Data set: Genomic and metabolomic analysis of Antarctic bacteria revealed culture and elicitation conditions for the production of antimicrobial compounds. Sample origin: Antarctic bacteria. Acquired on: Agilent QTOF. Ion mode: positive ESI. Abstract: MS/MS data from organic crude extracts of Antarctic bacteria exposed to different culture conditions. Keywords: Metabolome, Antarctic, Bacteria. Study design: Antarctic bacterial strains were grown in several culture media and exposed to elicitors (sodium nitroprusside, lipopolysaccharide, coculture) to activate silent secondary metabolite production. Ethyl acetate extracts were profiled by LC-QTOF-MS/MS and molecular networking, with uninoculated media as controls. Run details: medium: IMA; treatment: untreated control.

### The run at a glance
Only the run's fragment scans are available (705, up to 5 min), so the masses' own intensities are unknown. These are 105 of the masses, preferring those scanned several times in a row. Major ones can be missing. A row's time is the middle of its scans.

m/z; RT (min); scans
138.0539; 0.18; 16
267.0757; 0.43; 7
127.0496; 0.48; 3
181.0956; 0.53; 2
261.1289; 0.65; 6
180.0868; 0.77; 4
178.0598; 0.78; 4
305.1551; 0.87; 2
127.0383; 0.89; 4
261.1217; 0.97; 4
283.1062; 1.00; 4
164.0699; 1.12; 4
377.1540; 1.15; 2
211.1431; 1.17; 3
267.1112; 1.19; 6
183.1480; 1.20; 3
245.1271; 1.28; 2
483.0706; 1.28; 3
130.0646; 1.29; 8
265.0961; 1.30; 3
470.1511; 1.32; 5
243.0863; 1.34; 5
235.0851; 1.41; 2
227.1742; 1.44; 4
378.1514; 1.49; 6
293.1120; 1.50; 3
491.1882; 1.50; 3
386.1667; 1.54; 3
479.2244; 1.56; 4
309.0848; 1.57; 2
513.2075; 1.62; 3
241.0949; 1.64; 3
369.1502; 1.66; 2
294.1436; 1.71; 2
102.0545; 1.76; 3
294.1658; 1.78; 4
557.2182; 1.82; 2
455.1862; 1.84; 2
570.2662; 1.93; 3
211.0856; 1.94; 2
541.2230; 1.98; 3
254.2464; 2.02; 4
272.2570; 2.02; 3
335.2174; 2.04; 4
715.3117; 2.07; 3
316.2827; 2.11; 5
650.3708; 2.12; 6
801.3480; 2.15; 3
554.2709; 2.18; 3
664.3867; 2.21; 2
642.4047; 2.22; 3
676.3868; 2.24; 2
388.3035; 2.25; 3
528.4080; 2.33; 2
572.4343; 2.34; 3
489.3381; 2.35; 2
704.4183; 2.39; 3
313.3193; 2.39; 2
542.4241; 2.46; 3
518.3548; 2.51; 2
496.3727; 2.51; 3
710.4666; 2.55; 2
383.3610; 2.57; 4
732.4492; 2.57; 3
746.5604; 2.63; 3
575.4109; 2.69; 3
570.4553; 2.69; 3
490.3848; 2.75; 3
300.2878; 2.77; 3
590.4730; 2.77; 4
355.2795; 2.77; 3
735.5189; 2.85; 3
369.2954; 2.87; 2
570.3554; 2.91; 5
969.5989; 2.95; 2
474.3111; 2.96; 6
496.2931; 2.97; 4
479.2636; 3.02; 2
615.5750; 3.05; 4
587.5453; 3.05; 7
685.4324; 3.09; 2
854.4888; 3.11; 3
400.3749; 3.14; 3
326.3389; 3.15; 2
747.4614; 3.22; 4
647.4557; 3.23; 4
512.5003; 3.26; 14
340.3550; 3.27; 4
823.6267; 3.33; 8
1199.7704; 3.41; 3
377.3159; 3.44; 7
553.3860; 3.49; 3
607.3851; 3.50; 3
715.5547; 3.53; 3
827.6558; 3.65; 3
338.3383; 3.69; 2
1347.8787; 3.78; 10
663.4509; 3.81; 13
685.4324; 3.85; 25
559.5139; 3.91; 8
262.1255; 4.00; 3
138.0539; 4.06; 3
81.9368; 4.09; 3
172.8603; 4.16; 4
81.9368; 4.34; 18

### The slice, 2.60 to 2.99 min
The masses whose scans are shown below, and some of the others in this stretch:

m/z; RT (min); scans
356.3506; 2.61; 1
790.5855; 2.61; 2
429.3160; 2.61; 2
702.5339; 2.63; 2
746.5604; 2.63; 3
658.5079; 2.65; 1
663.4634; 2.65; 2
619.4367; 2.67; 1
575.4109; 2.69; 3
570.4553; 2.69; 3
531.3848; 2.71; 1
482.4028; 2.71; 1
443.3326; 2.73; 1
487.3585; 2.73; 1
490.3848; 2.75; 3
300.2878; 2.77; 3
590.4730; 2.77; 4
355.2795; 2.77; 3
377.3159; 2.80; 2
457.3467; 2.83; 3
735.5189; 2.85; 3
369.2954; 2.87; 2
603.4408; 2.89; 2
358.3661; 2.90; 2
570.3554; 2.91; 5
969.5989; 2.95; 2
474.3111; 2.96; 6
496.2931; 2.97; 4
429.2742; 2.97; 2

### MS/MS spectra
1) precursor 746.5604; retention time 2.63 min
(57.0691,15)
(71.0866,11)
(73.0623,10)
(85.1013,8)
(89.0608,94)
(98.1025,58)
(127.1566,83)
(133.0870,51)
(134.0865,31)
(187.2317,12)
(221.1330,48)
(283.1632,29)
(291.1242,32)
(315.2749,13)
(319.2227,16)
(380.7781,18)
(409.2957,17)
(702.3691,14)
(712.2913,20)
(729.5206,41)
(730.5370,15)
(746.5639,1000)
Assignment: Ion formula probably C37H80NO13+. This scan alone may not settle the call.

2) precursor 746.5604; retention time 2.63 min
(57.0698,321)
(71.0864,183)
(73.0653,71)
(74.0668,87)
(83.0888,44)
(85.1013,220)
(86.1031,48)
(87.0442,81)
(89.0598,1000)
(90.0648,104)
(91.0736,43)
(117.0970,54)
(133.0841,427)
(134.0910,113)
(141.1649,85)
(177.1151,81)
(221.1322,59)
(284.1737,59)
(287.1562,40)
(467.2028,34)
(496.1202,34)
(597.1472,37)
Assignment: Likely formula C37H76O13 ([M+NH4]+, ion C37H80NO13+). Class: Organooxygen compounds.
Peaks:
57.0698 C4H9+
71.0864 C5H11+
73.0653 C4H9O+
85.1013 C6H13+
87.0442 C4H7O2+
89.0598 C4H9O2+
91.0736 C4H11O2+
133.0841 C6H13O3+
141.1649 C10H21+
221.1322 C17H17+

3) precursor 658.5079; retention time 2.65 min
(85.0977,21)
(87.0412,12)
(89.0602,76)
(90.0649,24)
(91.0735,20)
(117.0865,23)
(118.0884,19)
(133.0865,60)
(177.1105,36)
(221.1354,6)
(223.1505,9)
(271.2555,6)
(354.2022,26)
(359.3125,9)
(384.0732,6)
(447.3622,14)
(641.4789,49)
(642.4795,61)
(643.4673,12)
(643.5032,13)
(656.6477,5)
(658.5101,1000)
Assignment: The ion is C33H72NO11+. Class: Organooxygen compounds.
Peaks:
89.0602 C4H9O2+
91.0735 C4H11O2+
133.0865 C6H13O3+
177.1105 C8H17O4+
221.1354 C10H21O5+
359.3125 C21H43O4+
641.4789 C33H69O11+ (loss of NH3)
642.4795 C32H68NO11+ (loss of CH4)
658.5101 C33H72NO11+ precursor

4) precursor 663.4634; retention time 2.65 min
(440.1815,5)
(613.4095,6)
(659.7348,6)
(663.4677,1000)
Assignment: The ion is C33H68NaO11+. This ion alone may not settle the call.

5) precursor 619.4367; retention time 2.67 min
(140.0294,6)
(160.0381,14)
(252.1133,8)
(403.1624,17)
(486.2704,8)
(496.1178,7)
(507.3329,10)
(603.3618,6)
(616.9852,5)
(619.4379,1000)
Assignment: Ion formula probably C31H64NaO10+. This ion alone may not settle the call.

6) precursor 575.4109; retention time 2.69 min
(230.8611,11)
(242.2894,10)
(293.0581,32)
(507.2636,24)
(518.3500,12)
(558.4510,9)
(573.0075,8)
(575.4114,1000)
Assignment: The ion is C29H60NaO9+. This ion alone may not settle the call.

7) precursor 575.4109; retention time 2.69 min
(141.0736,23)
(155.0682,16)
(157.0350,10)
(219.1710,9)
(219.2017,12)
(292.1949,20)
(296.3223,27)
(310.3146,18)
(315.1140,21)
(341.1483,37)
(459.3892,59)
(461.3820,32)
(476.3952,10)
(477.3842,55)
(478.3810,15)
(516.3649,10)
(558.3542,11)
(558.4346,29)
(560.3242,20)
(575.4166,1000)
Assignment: Ion formula probably C29H60NaO9+. This ion alone may not settle the call.

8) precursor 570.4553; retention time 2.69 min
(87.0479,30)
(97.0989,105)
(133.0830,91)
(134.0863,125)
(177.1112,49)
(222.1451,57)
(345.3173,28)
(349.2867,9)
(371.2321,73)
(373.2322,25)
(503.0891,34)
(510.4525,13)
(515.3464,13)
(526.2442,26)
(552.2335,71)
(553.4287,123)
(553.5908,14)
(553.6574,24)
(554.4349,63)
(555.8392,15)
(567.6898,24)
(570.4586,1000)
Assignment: Ion formula probably C29H64NO9+. This scan alone may not settle the call.

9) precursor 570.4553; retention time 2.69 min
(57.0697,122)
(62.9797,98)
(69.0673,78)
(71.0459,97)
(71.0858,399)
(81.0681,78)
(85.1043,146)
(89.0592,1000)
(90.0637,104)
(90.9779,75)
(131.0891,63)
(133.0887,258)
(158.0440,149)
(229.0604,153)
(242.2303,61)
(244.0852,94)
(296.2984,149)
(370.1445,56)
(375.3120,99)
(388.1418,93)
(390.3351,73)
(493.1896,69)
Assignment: Ion formula probably C29H64NO9+.
Peaks:
57.0697 C4H9+
71.0858 C5H11+
81.0681 C6H9+
89.0592 C4H9O2+
158.0440 C6H8NO4+

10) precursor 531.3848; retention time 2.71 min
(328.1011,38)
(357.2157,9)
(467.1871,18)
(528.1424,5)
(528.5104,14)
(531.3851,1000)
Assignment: The ion is C27H56NaO8+. This ion alone may not settle the call.

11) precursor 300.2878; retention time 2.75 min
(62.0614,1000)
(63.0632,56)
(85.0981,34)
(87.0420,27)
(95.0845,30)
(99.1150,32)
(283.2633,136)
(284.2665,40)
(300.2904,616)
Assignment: Formula C18H37NO2, ion [M+H]+. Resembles Palmitoylethanolamide (CCCCCCCCCCCCCCCC(=O)NCCO) but not peak for peak; possibly an isomer. Chain isomers are possible. Compound class: Organic acids and derivatives > Carboximidic acids and derivatives.
Peaks:
62.0614 C2H8NO+
95.0845 C7H11+
283.2633 C18H35O2+ (loss of NH3)
300.2904 C18H38NO2+ precursor

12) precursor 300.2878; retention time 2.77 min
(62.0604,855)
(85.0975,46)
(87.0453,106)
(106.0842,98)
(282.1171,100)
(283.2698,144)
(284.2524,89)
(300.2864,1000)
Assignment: NAE 16:0, C18H37NO2, [M+H]+; N-acylethanolamine by its class-specific fragments.
Peaks:
62.0604 C2H8NO+
87.0453 C4H7O2+
300.2864 C18H38NO2+ precursor

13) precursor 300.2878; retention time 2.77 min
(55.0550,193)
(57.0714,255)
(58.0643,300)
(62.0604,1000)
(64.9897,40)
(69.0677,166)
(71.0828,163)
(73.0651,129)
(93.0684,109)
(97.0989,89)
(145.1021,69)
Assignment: Lipid: NAE 16:0 (C18H37NO2, [M+H]+). Branching and the place of the chain on the backbone are not determined.
Peaks:
55.0550 C4H7+
58.0643 C3H8N+
62.0604 C2H8NO+
73.0651 C4H9O+
93.0684 C7H9+

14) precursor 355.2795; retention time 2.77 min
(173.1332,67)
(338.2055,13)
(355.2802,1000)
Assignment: Reads as siloxane background ion. This scan alone may not settle the call.

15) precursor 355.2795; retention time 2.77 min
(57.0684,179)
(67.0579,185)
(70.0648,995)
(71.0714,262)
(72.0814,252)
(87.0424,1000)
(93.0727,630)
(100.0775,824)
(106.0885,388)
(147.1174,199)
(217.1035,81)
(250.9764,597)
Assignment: Reads as siloxane background ion. This scan alone may not settle the call.

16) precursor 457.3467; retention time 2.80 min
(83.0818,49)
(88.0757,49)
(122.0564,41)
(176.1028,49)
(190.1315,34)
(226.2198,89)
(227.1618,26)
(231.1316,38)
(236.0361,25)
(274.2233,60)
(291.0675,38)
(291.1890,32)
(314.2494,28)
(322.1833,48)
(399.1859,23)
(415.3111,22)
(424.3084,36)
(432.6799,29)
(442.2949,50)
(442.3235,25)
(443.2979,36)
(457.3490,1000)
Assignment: By mass alone: 88.0757 C4H10NO+. Formula: undetermined. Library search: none.

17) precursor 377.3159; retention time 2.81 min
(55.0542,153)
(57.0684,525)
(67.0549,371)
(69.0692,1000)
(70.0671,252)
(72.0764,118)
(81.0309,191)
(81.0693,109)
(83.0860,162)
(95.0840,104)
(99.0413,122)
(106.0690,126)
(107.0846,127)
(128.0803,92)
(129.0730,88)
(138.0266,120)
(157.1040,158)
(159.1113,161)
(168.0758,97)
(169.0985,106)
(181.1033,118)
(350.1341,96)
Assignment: By mass alone: 83.0860 C6H11+, 69.0692 C5H9+, 67.0549 C5H7+, 57.0684 C4H9+, 55.0542 C4H7+. Tentative formulas, best first: C23H41N2O2+, score 0.33. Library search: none.

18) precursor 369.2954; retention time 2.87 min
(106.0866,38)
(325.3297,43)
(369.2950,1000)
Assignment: Reads as siloxane background ion. This scan alone may not settle the call.

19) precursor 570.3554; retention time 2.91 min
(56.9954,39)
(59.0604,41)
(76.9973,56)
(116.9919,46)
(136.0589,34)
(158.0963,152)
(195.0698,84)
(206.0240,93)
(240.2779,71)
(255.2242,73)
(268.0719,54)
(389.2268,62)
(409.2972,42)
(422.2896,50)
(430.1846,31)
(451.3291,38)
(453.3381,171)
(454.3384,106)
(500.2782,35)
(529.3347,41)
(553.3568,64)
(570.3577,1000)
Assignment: By mass alone: 158.0963 C11H12N+, 59.0604 C2H7N2+, 56.9954 C2HO2+. Formula: undetermined. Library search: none.

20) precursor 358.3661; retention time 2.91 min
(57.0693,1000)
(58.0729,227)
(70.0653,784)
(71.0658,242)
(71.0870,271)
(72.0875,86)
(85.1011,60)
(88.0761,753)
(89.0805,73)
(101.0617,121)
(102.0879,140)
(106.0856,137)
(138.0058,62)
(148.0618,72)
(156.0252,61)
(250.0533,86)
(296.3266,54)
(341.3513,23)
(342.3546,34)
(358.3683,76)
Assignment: Ion formula probably C22H48NO2+. This scan alone may not settle the call.
Peaks:
57.0693 C4H9+
70.0653 C4H8N+
85.1011 C6H13+
88.0761 C4H10NO+
106.0856 C4H12NO2+
358.3683 C22H48NO2+ precursor

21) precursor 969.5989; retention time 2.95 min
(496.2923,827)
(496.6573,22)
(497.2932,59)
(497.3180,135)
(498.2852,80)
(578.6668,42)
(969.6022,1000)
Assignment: Ion formula probably C56H88N2NaO6P2+. This ion alone may not settle the call.

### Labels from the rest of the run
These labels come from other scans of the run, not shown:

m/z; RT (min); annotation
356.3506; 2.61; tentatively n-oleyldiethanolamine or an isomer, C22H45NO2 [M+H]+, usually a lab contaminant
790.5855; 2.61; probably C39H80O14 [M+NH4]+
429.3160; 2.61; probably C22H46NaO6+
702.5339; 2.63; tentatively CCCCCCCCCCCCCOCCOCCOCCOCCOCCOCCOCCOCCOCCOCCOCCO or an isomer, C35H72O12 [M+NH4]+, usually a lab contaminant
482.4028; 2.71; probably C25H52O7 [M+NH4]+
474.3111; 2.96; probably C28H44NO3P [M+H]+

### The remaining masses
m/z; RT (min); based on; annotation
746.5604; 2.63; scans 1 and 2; probably C37H76O13 [M+NH4]+
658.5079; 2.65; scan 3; C33H72NO11+
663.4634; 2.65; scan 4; probably C33H68NaO11+, in a PEG-type series, so probably a contaminant
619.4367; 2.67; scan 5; tentatively C31H64NaO10+, in a PEG-type series, so probably a contaminant
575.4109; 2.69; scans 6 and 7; probably C29H60NaO9+, in a PEG-type series, so probably a contaminant
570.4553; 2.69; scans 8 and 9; tentatively C29H64NO9+
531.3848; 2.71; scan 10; probably C27H56NaO8+, in a PEG-type series, so probably a contaminant
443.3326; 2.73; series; likely an ethoxylated polymer, in a series with steps of C2H4O
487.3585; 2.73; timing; probably [M+Na]+ of the molecule that gives 482.4028 (C25H52O7)
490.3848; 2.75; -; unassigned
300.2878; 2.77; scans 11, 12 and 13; NAE 16:0, C18H37NO2 [M+H]+
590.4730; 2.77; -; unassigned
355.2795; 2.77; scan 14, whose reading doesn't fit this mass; unassigned
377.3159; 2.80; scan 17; unassigned
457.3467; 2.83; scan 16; unassigned
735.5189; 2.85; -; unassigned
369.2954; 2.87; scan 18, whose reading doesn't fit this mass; unassigned
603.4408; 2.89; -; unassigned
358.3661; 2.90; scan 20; tentatively C22H48NO2+
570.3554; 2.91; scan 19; unassigned
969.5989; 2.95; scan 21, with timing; probably [2M+Na]+ of the molecule that gives 474.3111 (C28H44NO3P)
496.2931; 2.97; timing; probably [M+Na]+ of the molecule that gives 474.3111 (C28H44NO3P)
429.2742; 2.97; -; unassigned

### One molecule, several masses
- At 2.71 min, 2 masses probably come from one molecule, C25H52O7: 482.4028 [M+NH4]+ and 487.3585 [M+Na]+.
- At 2.96 min, 3 masses probably come from one molecule, C28H44NO3P: 474.3111 [M+H]+, 496.2931 [M+Na]+ and 969.5989 [2M+Na]+.